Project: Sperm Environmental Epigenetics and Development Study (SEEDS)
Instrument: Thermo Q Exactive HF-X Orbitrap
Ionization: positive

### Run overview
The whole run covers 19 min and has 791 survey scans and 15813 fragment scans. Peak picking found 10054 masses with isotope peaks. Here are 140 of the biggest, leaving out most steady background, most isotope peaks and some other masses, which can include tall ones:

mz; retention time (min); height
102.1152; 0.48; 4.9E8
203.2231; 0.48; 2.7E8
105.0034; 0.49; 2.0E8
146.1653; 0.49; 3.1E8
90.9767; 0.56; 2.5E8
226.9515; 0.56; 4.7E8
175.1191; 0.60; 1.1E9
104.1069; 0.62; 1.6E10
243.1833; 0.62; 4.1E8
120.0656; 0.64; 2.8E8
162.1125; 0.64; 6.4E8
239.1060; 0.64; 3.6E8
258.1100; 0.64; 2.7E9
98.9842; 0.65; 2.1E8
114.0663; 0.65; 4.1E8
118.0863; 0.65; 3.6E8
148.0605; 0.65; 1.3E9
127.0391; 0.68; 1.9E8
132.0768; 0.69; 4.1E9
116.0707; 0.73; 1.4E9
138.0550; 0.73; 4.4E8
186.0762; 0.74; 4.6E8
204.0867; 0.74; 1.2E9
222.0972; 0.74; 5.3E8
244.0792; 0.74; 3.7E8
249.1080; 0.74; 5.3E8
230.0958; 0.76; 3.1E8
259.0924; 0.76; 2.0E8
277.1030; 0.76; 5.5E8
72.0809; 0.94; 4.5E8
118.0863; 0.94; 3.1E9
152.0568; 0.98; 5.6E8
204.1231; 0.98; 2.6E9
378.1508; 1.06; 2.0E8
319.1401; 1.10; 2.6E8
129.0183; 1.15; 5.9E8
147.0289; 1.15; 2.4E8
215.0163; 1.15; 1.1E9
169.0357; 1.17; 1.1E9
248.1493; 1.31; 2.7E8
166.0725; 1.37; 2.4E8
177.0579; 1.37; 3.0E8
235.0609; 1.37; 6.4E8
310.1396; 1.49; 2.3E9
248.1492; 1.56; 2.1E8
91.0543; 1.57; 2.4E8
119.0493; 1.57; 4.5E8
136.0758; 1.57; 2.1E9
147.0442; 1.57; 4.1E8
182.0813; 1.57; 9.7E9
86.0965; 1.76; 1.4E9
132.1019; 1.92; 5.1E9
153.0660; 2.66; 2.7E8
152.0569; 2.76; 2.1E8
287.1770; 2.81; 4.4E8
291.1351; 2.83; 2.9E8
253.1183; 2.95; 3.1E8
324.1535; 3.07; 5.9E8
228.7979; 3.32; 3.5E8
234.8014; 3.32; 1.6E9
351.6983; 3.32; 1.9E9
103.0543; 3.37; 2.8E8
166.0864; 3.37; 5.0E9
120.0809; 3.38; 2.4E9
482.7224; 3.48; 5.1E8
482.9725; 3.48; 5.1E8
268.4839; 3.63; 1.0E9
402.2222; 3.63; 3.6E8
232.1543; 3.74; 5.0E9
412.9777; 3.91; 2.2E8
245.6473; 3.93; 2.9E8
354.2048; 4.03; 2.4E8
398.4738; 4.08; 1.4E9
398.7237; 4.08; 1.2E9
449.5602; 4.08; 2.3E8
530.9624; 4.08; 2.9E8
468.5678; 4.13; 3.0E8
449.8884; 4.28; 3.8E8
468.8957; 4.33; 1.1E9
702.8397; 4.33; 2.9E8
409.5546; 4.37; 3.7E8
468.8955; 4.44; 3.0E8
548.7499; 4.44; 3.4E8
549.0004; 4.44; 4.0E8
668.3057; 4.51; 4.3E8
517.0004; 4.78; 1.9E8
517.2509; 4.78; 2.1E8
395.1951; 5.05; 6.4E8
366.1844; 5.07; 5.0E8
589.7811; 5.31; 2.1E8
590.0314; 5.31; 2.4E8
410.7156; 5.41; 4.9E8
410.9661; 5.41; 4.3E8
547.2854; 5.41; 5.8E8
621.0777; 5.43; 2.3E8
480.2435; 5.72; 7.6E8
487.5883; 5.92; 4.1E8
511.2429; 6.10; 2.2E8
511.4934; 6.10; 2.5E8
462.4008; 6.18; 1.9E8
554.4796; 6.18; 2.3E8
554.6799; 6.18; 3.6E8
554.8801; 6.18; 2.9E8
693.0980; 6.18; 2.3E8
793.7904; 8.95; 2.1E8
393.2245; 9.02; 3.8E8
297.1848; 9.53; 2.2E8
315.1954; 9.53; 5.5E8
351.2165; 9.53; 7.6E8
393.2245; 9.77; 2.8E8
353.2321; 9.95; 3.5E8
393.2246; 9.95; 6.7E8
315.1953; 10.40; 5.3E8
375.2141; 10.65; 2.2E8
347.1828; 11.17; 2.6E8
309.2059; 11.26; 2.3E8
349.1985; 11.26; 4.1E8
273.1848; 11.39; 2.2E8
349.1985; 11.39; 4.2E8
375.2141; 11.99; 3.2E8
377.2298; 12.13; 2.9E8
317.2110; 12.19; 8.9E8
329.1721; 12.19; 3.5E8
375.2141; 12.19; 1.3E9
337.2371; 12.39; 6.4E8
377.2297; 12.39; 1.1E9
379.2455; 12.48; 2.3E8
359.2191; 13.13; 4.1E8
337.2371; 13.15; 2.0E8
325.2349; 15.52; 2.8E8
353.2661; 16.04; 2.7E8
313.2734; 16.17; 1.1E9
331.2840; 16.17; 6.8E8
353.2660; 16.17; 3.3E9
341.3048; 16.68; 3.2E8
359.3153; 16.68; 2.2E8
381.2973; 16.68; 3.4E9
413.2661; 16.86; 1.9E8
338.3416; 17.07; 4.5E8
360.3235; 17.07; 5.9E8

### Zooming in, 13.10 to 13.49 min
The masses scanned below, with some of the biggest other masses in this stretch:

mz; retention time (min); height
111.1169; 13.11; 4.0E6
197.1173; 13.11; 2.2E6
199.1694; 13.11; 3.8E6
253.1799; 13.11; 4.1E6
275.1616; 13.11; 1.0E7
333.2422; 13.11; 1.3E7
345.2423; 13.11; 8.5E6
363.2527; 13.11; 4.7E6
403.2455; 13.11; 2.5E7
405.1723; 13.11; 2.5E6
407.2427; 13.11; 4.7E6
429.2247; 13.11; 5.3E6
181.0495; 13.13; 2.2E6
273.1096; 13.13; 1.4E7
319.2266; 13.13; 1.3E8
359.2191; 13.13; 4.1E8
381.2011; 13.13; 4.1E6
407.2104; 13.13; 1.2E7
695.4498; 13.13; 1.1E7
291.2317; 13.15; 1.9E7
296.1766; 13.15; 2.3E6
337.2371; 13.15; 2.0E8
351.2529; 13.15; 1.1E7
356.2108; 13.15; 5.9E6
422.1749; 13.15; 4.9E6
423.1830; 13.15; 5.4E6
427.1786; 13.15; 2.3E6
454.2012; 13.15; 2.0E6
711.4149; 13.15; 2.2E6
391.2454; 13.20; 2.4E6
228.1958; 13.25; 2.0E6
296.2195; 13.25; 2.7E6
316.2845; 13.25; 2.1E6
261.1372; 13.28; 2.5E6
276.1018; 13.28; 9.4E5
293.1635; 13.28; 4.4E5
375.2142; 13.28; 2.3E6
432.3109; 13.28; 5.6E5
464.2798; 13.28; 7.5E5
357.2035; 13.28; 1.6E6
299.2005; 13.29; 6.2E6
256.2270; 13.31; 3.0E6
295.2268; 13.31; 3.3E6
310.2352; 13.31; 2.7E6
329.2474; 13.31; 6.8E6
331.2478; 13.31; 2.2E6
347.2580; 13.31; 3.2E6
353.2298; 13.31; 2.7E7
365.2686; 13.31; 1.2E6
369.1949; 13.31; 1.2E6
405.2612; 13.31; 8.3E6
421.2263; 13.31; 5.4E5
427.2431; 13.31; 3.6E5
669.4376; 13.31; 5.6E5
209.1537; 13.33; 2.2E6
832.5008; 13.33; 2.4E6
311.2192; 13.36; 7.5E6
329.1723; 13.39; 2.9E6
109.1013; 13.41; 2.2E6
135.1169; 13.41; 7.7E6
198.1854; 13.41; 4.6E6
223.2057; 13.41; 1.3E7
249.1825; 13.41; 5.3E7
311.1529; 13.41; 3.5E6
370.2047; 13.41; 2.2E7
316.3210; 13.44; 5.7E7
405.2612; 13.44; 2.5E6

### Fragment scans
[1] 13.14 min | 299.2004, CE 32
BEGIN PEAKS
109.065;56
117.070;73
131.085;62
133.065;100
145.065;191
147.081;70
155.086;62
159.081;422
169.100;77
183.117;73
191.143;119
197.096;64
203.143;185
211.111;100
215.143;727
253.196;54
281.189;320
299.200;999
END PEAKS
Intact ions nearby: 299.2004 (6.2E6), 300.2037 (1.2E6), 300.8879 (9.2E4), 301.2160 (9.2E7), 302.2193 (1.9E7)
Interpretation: The ion is C20H27O2+. May be an in-source fragment.
Fragment ions:
109.065 = C7H9O+
117.070 = C9H9+
131.085 = C10H11+
133.065 = C9H9O+
145.065 = C10H9O+
147.081 = C10H11O+
155.086 = C12H11+
159.081 = C11H11O+
169.100 = C13H13+
183.117 = C14H15+
191.143 = C13H19O+
197.096 = C14H13O+
203.143 = C14H19O+ (C6H8O lost)
211.111 = C15H15O+ (C5H12O lost)
215.143 = C15H19O+ (C5H8O lost)
253.196 = C19H25+ (CH2O2 lost)
281.189 = C20H25O+ (H2O lost)
299.200 = C20H27O2+ precursor

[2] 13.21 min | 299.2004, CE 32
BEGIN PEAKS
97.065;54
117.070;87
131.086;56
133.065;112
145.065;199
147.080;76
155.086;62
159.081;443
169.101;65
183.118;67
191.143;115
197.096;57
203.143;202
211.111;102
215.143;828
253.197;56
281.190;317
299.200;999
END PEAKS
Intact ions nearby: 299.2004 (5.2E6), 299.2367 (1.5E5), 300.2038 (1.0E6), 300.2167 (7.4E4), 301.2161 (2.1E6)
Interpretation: The ion is C20H27O2+.
Fragment ions:
97.065 = C6H9O+
117.070 = C9H9+
131.086 = C10H11+
133.065 = C9H9O+
145.065 = C10H9O+
147.080 = C10H11O+
155.086 = C12H11+
159.081 = C11H11O+
169.101 = C13H13+
183.118 = C14H15+
191.143 = C13H19O+
197.096 = C14H13O+
203.143 = C14H19O+ (C6H8O lost)
215.143 = C15H19O+ (C5H8O lost)
281.190 = C20H25O+ (H2O lost)
299.200 = C20H27O2+ precursor

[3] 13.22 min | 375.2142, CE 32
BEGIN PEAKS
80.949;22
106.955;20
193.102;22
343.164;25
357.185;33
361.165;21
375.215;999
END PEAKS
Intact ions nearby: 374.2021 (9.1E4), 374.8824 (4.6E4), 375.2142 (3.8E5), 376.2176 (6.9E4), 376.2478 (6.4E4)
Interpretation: The ion is C20H32NaO5+. A better scan would help confirm this.

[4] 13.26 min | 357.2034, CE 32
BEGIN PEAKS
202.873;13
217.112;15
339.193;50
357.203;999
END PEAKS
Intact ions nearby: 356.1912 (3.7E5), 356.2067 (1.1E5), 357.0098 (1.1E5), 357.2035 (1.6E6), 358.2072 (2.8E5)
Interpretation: Best ion formula, uncertain: C20H30NaO4+. A better scan would help confirm this.
Fragment ions:
339.193 = C20H28NaO3+ (H2O lost)
357.203 = C20H30NaO4+ precursor

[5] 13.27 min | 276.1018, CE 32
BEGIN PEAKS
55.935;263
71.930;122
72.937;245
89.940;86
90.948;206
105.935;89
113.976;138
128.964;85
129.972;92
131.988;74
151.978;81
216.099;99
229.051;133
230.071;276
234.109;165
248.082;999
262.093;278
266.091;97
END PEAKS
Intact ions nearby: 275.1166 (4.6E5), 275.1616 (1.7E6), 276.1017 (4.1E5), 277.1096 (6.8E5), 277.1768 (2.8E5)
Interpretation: Likely iron adduct ion: FeC11H24O4+. The spectrum may be mixed.

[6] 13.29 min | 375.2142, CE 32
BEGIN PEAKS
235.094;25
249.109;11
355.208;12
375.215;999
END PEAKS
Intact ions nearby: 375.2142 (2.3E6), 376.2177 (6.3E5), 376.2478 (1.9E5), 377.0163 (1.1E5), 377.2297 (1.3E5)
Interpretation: The ion is C20H32NaO5+.
Structure candidates for C20H32O5 [M+Na]+, most likely first:
PGI2, CCCCCC(O)C=CC1C(O)CC2OC(=CCCCC(=O)O)CC21 (0.10)
not listed (0.90)
Fragment ions:
235.094 = C11H16NaO4+
249.109 = C12H18NaO4+
375.215 = C20H32NaO5+ precursor

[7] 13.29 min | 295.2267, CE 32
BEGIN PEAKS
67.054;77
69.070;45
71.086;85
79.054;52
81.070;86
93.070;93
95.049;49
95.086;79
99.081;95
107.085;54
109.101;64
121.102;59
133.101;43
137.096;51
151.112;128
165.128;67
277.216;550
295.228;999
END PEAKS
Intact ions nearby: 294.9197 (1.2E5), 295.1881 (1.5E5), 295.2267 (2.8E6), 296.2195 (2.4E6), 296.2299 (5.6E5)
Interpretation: The ion is C18H31O3+.
Fragment ions:
67.054 = C5H7+
69.070 = C5H9+
71.086 = C5H11+
79.054 = C6H7+
81.070 = C6H9+
93.070 = C7H9+
95.049 = C6H7O+
95.086 = C7H11+
99.081 = C6H11O+
107.085 = C8H11+
109.101 = C8H13+
121.102 = C9H13+
133.101 = C10H13+
137.096 = C9H13O+
151.112 = C10H15O+
165.128 = C11H17O+
277.216 = C18H29O2+ (H2O lost)
295.228 = C18H31O3+ precursor

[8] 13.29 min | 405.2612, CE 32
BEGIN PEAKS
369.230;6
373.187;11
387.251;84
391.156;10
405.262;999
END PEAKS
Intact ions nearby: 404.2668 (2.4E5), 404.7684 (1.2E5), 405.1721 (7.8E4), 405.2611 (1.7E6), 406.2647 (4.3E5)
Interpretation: The ion is C22H38NaO5+.
Structure candidates for C22H38O5 [M+Na]+, most likely first:
misoprostol, CCCCC(C)(O)CC=CC1C(O)CC(=O)C1CCCCCCC(=O)OC (0.36)
15(R)-15-methyl Prostaglandin F2-alpha methyl ester, CCCCCC(C)(O)C=CC1C(O)CC(O)C1CC=CCCCC(=O)OC (0.10)
CCCCC(C)(O)CC=CC1C(O)CC(=O)C1CCCCCCC(=O)CO (0.03)
not listed (0.51)
Fragment ions:
387.251 = C22H36NaO4+ (H2O lost)
405.262 = C22H38NaO5+ precursor

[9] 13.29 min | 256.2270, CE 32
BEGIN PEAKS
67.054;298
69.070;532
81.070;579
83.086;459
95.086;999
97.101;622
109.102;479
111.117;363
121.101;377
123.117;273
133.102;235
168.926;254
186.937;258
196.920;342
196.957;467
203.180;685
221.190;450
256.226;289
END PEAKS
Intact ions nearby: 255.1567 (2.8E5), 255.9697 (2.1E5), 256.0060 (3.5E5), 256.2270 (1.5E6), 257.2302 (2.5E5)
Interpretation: The ion is C15H30NO2+.
Fragment ions:
67.054 = C5H7+
69.070 = C5H9+
81.070 = C6H9+
83.086 = C6H11+
95.086 = C7H11+
97.101 = C7H13+
109.102 = C8H13+
111.117 = C8H15+
121.101 = C9H13+
123.117 = C9H15+
133.102 = C10H13+
203.180 = C15H23+ (2 H2O + NH3 lost)
221.190 = C15H25O+ (H2O + NH3 lost)
256.226 = C15H30NO2+ precursor

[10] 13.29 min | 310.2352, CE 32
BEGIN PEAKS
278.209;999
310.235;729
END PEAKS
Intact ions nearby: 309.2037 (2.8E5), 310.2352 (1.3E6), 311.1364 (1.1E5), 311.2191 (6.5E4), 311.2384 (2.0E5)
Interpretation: Tentatively Lauryl diethanolamide, CCCCCCCCCCCC(=O)N(CCO)CCO or a related isomer (C16H33NO3, [M+Na]+). Another ion of the same compound would help confirm this.
Fragment ions:
278.209 = C15H29NNaO2+ (CH4O lost)
310.235 = C16H33NNaO3+ precursor

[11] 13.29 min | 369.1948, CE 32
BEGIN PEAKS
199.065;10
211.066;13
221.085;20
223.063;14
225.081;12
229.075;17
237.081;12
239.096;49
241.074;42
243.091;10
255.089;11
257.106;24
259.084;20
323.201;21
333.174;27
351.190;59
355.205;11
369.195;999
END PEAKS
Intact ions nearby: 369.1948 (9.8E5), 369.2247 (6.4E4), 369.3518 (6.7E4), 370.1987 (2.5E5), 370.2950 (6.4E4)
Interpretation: Neutral losses: 2 H2O to 333.174.

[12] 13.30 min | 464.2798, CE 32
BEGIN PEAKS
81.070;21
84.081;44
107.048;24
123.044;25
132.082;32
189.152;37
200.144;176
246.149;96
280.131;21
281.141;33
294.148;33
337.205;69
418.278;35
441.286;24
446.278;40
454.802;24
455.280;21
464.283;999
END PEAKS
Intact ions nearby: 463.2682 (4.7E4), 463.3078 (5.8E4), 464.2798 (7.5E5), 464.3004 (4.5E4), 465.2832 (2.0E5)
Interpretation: Ion C29H38NO4+, likely [M+H]+ of C29H37NO4; structure open.
Fragment ions:
81.070 = C6H9+
84.081 = C5H10N+
107.048 = C7H7O+
123.044 = C7H7O2+
132.082 = C9H10N+
189.152 = C13H19N+•
200.144 = C14H18N+
246.149 = C15H20NO2+
281.141 = C18H19NO2+•
337.205 = C22H27NO2+•
464.283 = C29H38NO4+ precursor

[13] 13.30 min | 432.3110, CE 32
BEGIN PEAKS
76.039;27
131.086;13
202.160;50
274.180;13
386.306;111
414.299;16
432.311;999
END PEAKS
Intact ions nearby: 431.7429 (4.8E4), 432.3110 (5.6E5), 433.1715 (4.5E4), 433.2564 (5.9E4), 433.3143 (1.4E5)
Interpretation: The ion is C26H42NO4+.
Fragment ions:
76.039 = C2H6NO2+
131.086 = C10H11+
202.160 = C14H20N+
274.180 = C17H24NO2+
386.306 = C25H40NO2+ (CH2O2 lost)
432.311 = C26H42NO4+ precursor

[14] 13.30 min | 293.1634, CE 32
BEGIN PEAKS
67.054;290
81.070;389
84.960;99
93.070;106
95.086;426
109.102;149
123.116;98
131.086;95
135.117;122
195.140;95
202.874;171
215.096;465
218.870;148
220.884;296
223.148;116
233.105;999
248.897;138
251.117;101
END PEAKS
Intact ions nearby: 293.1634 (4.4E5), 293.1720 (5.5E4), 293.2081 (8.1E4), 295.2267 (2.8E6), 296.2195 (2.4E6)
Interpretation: Neutral losses: C3H6 to 251.117. Small ions: 135.117 C10H15+, 131.086 C10H11+, 109.102 C8H13+, 95.086 C7H11+, 93.070 C7H9+, 81.070 C6H9+, 67.054 C5H7+.

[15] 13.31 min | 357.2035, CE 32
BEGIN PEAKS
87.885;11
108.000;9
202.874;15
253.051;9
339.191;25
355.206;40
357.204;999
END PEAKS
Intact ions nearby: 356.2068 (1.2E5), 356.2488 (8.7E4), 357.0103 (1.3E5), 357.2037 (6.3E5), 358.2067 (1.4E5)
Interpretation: Best ion formula, uncertain: C20H30NaO4+. A better scan would help confirm this.

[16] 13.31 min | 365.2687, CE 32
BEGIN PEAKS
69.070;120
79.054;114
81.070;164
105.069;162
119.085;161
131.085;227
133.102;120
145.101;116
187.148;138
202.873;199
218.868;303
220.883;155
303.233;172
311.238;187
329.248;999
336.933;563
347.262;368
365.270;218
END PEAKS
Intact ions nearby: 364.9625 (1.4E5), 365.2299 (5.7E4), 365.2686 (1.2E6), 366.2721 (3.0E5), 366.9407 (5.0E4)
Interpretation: Tentatively 7(RS)-7-F2t-dihomo-IsoP (LMFA03110363), CCCCCC=CCC1C(O)CC(O)C1C=CC(O)CCCCCC(=O)O or a related isomer (C22H38O5, [M+H-H2O]+).
Fragment ions:
69.070 = C5H9+
79.054 = C6H7+
81.070 = C6H9+
105.069 = C8H9+
119.085 = C9H11+
131.085 = C10H11+
133.102 = C10H13+
145.101 = C11H13+
187.148 = C14H19+
303.233 = C20H31O2+ (C2H6O2 lost)
311.238 = C22H31O+ (3 H2O lost)
329.248 = C22H33O2+ (2 H2O lost)
365.270 = C22H37O4+ precursor

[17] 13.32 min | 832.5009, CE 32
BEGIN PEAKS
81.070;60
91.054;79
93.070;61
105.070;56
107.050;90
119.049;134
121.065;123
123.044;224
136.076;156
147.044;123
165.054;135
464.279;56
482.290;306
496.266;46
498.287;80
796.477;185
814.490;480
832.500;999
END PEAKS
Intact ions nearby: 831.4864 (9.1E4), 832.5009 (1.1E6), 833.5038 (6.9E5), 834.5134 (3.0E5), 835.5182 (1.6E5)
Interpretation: Neutral losses: H2O to 814.490. Small ions: 136.076 C8H10NO+, 123.044 C7H7O2+, 121.065 C8H9O+, 107.050 C7H7O+, 105.070 C8H9+, 93.070 C7H9+, 91.054 C7H7+, 81.070 C6H9+. Often a marker: 136.076 (tyrosine immonium), 91.054 (benzyl or tropylium); isomers are possible.

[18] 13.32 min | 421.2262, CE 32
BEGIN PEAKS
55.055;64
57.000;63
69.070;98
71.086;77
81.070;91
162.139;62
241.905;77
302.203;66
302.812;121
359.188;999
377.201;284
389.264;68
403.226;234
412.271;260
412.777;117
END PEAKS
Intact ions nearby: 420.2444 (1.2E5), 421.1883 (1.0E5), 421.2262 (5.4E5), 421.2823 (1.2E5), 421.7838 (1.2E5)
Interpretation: Small ions: 81.070 C6H9+, 71.086 C5H11+, 69.070 C5H9+, 55.055 C4H7+.

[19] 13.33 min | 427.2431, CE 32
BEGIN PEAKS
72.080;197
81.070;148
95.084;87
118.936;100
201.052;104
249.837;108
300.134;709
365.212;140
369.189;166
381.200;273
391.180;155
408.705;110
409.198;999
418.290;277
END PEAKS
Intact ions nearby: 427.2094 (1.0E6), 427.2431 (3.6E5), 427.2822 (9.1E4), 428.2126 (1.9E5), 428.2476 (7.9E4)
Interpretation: Small ions: 81.070 C6H9+, 72.080 C4H10N+. The spectrum may be mixed.

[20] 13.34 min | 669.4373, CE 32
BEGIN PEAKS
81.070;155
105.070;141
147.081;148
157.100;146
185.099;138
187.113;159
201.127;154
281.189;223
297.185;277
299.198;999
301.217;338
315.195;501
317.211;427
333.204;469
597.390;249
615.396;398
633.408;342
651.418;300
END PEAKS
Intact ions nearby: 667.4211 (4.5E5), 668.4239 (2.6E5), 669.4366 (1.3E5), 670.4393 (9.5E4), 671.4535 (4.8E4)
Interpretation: Small ions: 105.070 C8H9+, 81.070 C6H9+.

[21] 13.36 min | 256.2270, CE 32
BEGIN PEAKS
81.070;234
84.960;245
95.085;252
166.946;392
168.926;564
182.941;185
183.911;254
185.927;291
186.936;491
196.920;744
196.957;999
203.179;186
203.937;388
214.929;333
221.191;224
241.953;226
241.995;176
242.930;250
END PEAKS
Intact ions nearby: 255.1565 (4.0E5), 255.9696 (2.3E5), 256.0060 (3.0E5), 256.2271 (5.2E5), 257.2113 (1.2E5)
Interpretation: Best ion formula, uncertain: C15H30NO2+. Some main peaks are unassigned, so the spectrum may be mixed. The spectrum may be mixed.

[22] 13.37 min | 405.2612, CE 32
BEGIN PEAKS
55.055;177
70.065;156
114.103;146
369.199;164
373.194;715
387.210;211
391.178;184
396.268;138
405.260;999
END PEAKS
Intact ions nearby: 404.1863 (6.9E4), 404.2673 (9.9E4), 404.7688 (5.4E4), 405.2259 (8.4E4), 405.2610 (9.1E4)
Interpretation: Small ions: 114.103 C5H12N3+, 70.065 C4H8N+, 55.055 C4H7+. Often a marker: 70.065 (proline immonium); isomers are possible. The spectrum may be mixed.

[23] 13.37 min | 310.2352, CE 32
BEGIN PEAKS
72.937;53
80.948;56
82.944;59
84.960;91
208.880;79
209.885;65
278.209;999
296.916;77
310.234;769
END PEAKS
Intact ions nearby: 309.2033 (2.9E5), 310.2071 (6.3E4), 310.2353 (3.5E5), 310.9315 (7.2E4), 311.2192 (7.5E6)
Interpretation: Tentatively Lauryl diethanolamide, CCCCCCCCCCCC(=O)N(CCO)CCO or a related isomer (C16H33NO3, [M+Na]+). Likely class: Fatty Acyls. Another ion of the same compound would help confirm this.
Fragment ions:
278.209 = C15H29NNaO2+ (CH4O lost)
310.234 = C16H33NNaO3+ precursor

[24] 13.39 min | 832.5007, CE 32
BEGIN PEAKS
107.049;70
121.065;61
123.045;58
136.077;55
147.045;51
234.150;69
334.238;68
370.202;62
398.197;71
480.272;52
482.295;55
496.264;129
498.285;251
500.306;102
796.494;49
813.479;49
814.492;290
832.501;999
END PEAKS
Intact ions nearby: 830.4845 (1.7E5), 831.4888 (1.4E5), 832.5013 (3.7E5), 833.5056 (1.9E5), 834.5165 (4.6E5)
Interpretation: Neutral losses: H2O to 814.492. Small ions: 121.065 C8H9O+, 107.049 C7H7O+.

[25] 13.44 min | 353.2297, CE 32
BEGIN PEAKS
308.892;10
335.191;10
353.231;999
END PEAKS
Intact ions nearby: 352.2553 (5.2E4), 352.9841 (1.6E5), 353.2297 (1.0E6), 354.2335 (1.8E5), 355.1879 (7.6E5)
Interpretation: Best ion formula, uncertain: C18H34NaO5+. A better scan would help confirm this.

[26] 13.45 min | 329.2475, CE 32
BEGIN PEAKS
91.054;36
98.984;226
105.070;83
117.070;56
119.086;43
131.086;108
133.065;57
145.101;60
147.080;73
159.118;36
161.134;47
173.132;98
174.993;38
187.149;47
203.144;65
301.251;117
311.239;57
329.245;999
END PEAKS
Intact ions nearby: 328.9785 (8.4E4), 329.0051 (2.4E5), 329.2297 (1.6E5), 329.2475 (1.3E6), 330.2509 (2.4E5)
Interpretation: Small ions: 173.132 C13H17+, 145.101 C11H13+, 131.086 C10H11+, 119.086 C9H11+, 117.070 C9H9+, 105.070 C8H9+, 91.054 C7H7+. Often a marker: 91.054 (benzyl or tropylium); isomers are possible.

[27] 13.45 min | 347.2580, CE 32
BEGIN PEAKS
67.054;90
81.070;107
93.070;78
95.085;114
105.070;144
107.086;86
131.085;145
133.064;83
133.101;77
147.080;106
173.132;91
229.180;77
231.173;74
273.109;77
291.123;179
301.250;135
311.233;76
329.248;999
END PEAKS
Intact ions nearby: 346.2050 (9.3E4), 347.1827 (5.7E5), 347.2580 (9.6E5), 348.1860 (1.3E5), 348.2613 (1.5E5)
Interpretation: Elutes with scan 16, and together they fit one molecule, C22H38O5, as [M+H-H2O]+ there and [M+H-2H2O]+ here. So this ion is probably C22H35O3+.
Structure candidates for C22H34O3 [M+H]+, most likely first:
CC(=O)C1CCC2C3CCC4CC(=O)CCC4(C)C3C(C)(O)CC12C (0.04)
CC(=O)C1C(C)CC2C3CCC4CC(=O)CCC4(C)C3C(O)CC21C (0.04)
CC(=O)C1CCC2C3CCC4CC(C)(O)CCC4(C)C3C(=O)CC12C (0.04)
not listed (0.88)
Fragment ions:
67.054 = C5H7+
81.070 = C6H9+
93.070 = C7H9+
95.085 = C7H11+
105.070 = C8H9+
107.086 = C8H11+
131.085 = C10H11+
133.064 = C9H9O+
133.101 = C10H13+
147.080 = C10H11O+
229.180 = C13H25O3+
329.248 = C22H33O2+ (H2O lost)

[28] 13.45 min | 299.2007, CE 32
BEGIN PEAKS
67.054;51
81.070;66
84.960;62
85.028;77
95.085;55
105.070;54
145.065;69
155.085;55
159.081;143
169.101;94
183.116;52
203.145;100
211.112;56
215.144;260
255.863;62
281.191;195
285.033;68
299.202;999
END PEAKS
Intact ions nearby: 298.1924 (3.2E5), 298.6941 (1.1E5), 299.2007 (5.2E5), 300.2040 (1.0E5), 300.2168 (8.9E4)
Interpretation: The ion is C20H27O2+.
Fragment ions:
67.054 = C5H7+
81.070 = C6H9+
85.028 = C4H5O2+
95.085 = C7H11+
105.070 = C8H9+
145.065 = C10H9O+
159.081 = C11H11O+
169.101 = C13H13+
183.116 = C14H15+
211.112 = C15H15O+ (C5H12O lost)
215.144 = C15H19O+ (C5H8O lost)
281.191 = C20H25O+ (H2O lost)
299.202 = C20H27O2+ precursor

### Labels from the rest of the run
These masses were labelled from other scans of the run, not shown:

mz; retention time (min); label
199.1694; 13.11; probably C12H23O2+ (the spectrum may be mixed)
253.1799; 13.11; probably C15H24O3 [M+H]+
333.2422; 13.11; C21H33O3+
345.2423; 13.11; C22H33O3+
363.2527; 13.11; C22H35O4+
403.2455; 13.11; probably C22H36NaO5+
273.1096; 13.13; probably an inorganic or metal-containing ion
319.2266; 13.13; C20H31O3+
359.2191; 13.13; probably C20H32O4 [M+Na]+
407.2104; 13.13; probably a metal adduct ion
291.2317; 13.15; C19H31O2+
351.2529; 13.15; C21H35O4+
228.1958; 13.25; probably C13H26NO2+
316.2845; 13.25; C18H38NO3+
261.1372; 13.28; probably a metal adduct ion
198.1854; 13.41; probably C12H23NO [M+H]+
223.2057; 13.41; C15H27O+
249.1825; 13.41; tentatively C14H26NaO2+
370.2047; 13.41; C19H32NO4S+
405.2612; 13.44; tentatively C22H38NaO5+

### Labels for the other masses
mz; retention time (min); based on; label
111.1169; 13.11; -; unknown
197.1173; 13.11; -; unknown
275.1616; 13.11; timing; probably [M+Na]+ of the molecule that gives 253.1799 (C15H24O3)
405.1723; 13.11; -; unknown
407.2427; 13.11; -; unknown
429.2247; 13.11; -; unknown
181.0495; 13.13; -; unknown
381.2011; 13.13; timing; probably [M+2Na-H]+ of the molecule that gives 359.2191 (C20H32O4)
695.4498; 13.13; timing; probably [2M+Na]+ of the molecule that gives 359.2191 (C20H32O4)
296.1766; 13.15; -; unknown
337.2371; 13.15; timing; probably [M+H]+ of the molecule that gives 359.2191 (C20H32O4)
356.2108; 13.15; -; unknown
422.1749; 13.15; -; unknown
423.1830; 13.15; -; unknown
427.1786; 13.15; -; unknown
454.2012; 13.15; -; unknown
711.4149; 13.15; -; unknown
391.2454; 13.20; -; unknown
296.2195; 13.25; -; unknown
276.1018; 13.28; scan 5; probably an iron adduct ion
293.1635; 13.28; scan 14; unknown
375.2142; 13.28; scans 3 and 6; probably C20H32NaO5+
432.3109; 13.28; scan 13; C26H42NO4+
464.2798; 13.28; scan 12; probably C29H37NO4 [M+H]+
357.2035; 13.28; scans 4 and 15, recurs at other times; tentatively C20H30NaO4+ (perhaps background, or a peak's tail)
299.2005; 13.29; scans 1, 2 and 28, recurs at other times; C20H27O2+ (perhaps background, or a peak's tail)
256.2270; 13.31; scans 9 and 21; C15H30NO2+
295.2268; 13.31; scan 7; C18H31O3+
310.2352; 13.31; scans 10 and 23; tentatively Lauryl diethanolamide or an isomer, C16H33NO3 [M+Na]+, usually a lab contaminant
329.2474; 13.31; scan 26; unknown
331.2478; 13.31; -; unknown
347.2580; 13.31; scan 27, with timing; probably [M+H-2H2O]+ of the molecule that gives 365.2686 (tentatively 7(RS)-7-F2t-dihomo-IsoP (LMFA03110363) or an isomer)
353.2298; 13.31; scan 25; tentatively C18H34NaO5+
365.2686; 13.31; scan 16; tentatively 7(RS)-7-F2t-dihomo-IsoP (LMFA03110363) or an isomer, C22H38O5 [M+H-H2O]+
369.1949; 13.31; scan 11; unknown
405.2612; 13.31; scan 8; C22H38NaO5+
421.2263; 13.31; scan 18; unknown
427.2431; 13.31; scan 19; unknown
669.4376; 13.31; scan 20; unknown
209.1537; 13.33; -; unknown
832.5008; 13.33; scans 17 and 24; unknown
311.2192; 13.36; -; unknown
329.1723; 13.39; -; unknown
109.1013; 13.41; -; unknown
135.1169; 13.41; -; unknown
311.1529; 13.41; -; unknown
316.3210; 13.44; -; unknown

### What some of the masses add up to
- At 13.11 min, 2 masses probably come from one molecule, C15H24O3: 253.1799 [M+H]+ and 275.1616 [M+Na]+.
- At 13.13 min, 4 masses probably come from one molecule, C20H32O4: 359.2191 [M+Na]+, 337.2371 [M+H]+, 381.2011 [M+2Na-H]+ and 695.4498 [2M+Na]+.
- At 13.31 min, 2 masses probably come from one molecule, tentatively 7(RS)-7-F2t-dihomo-IsoP (LMFA03110363) or an isomer (C22H38O5): 365.2686 [M+H-H2O]+ and 347.2580 [M+H-2H2O]+.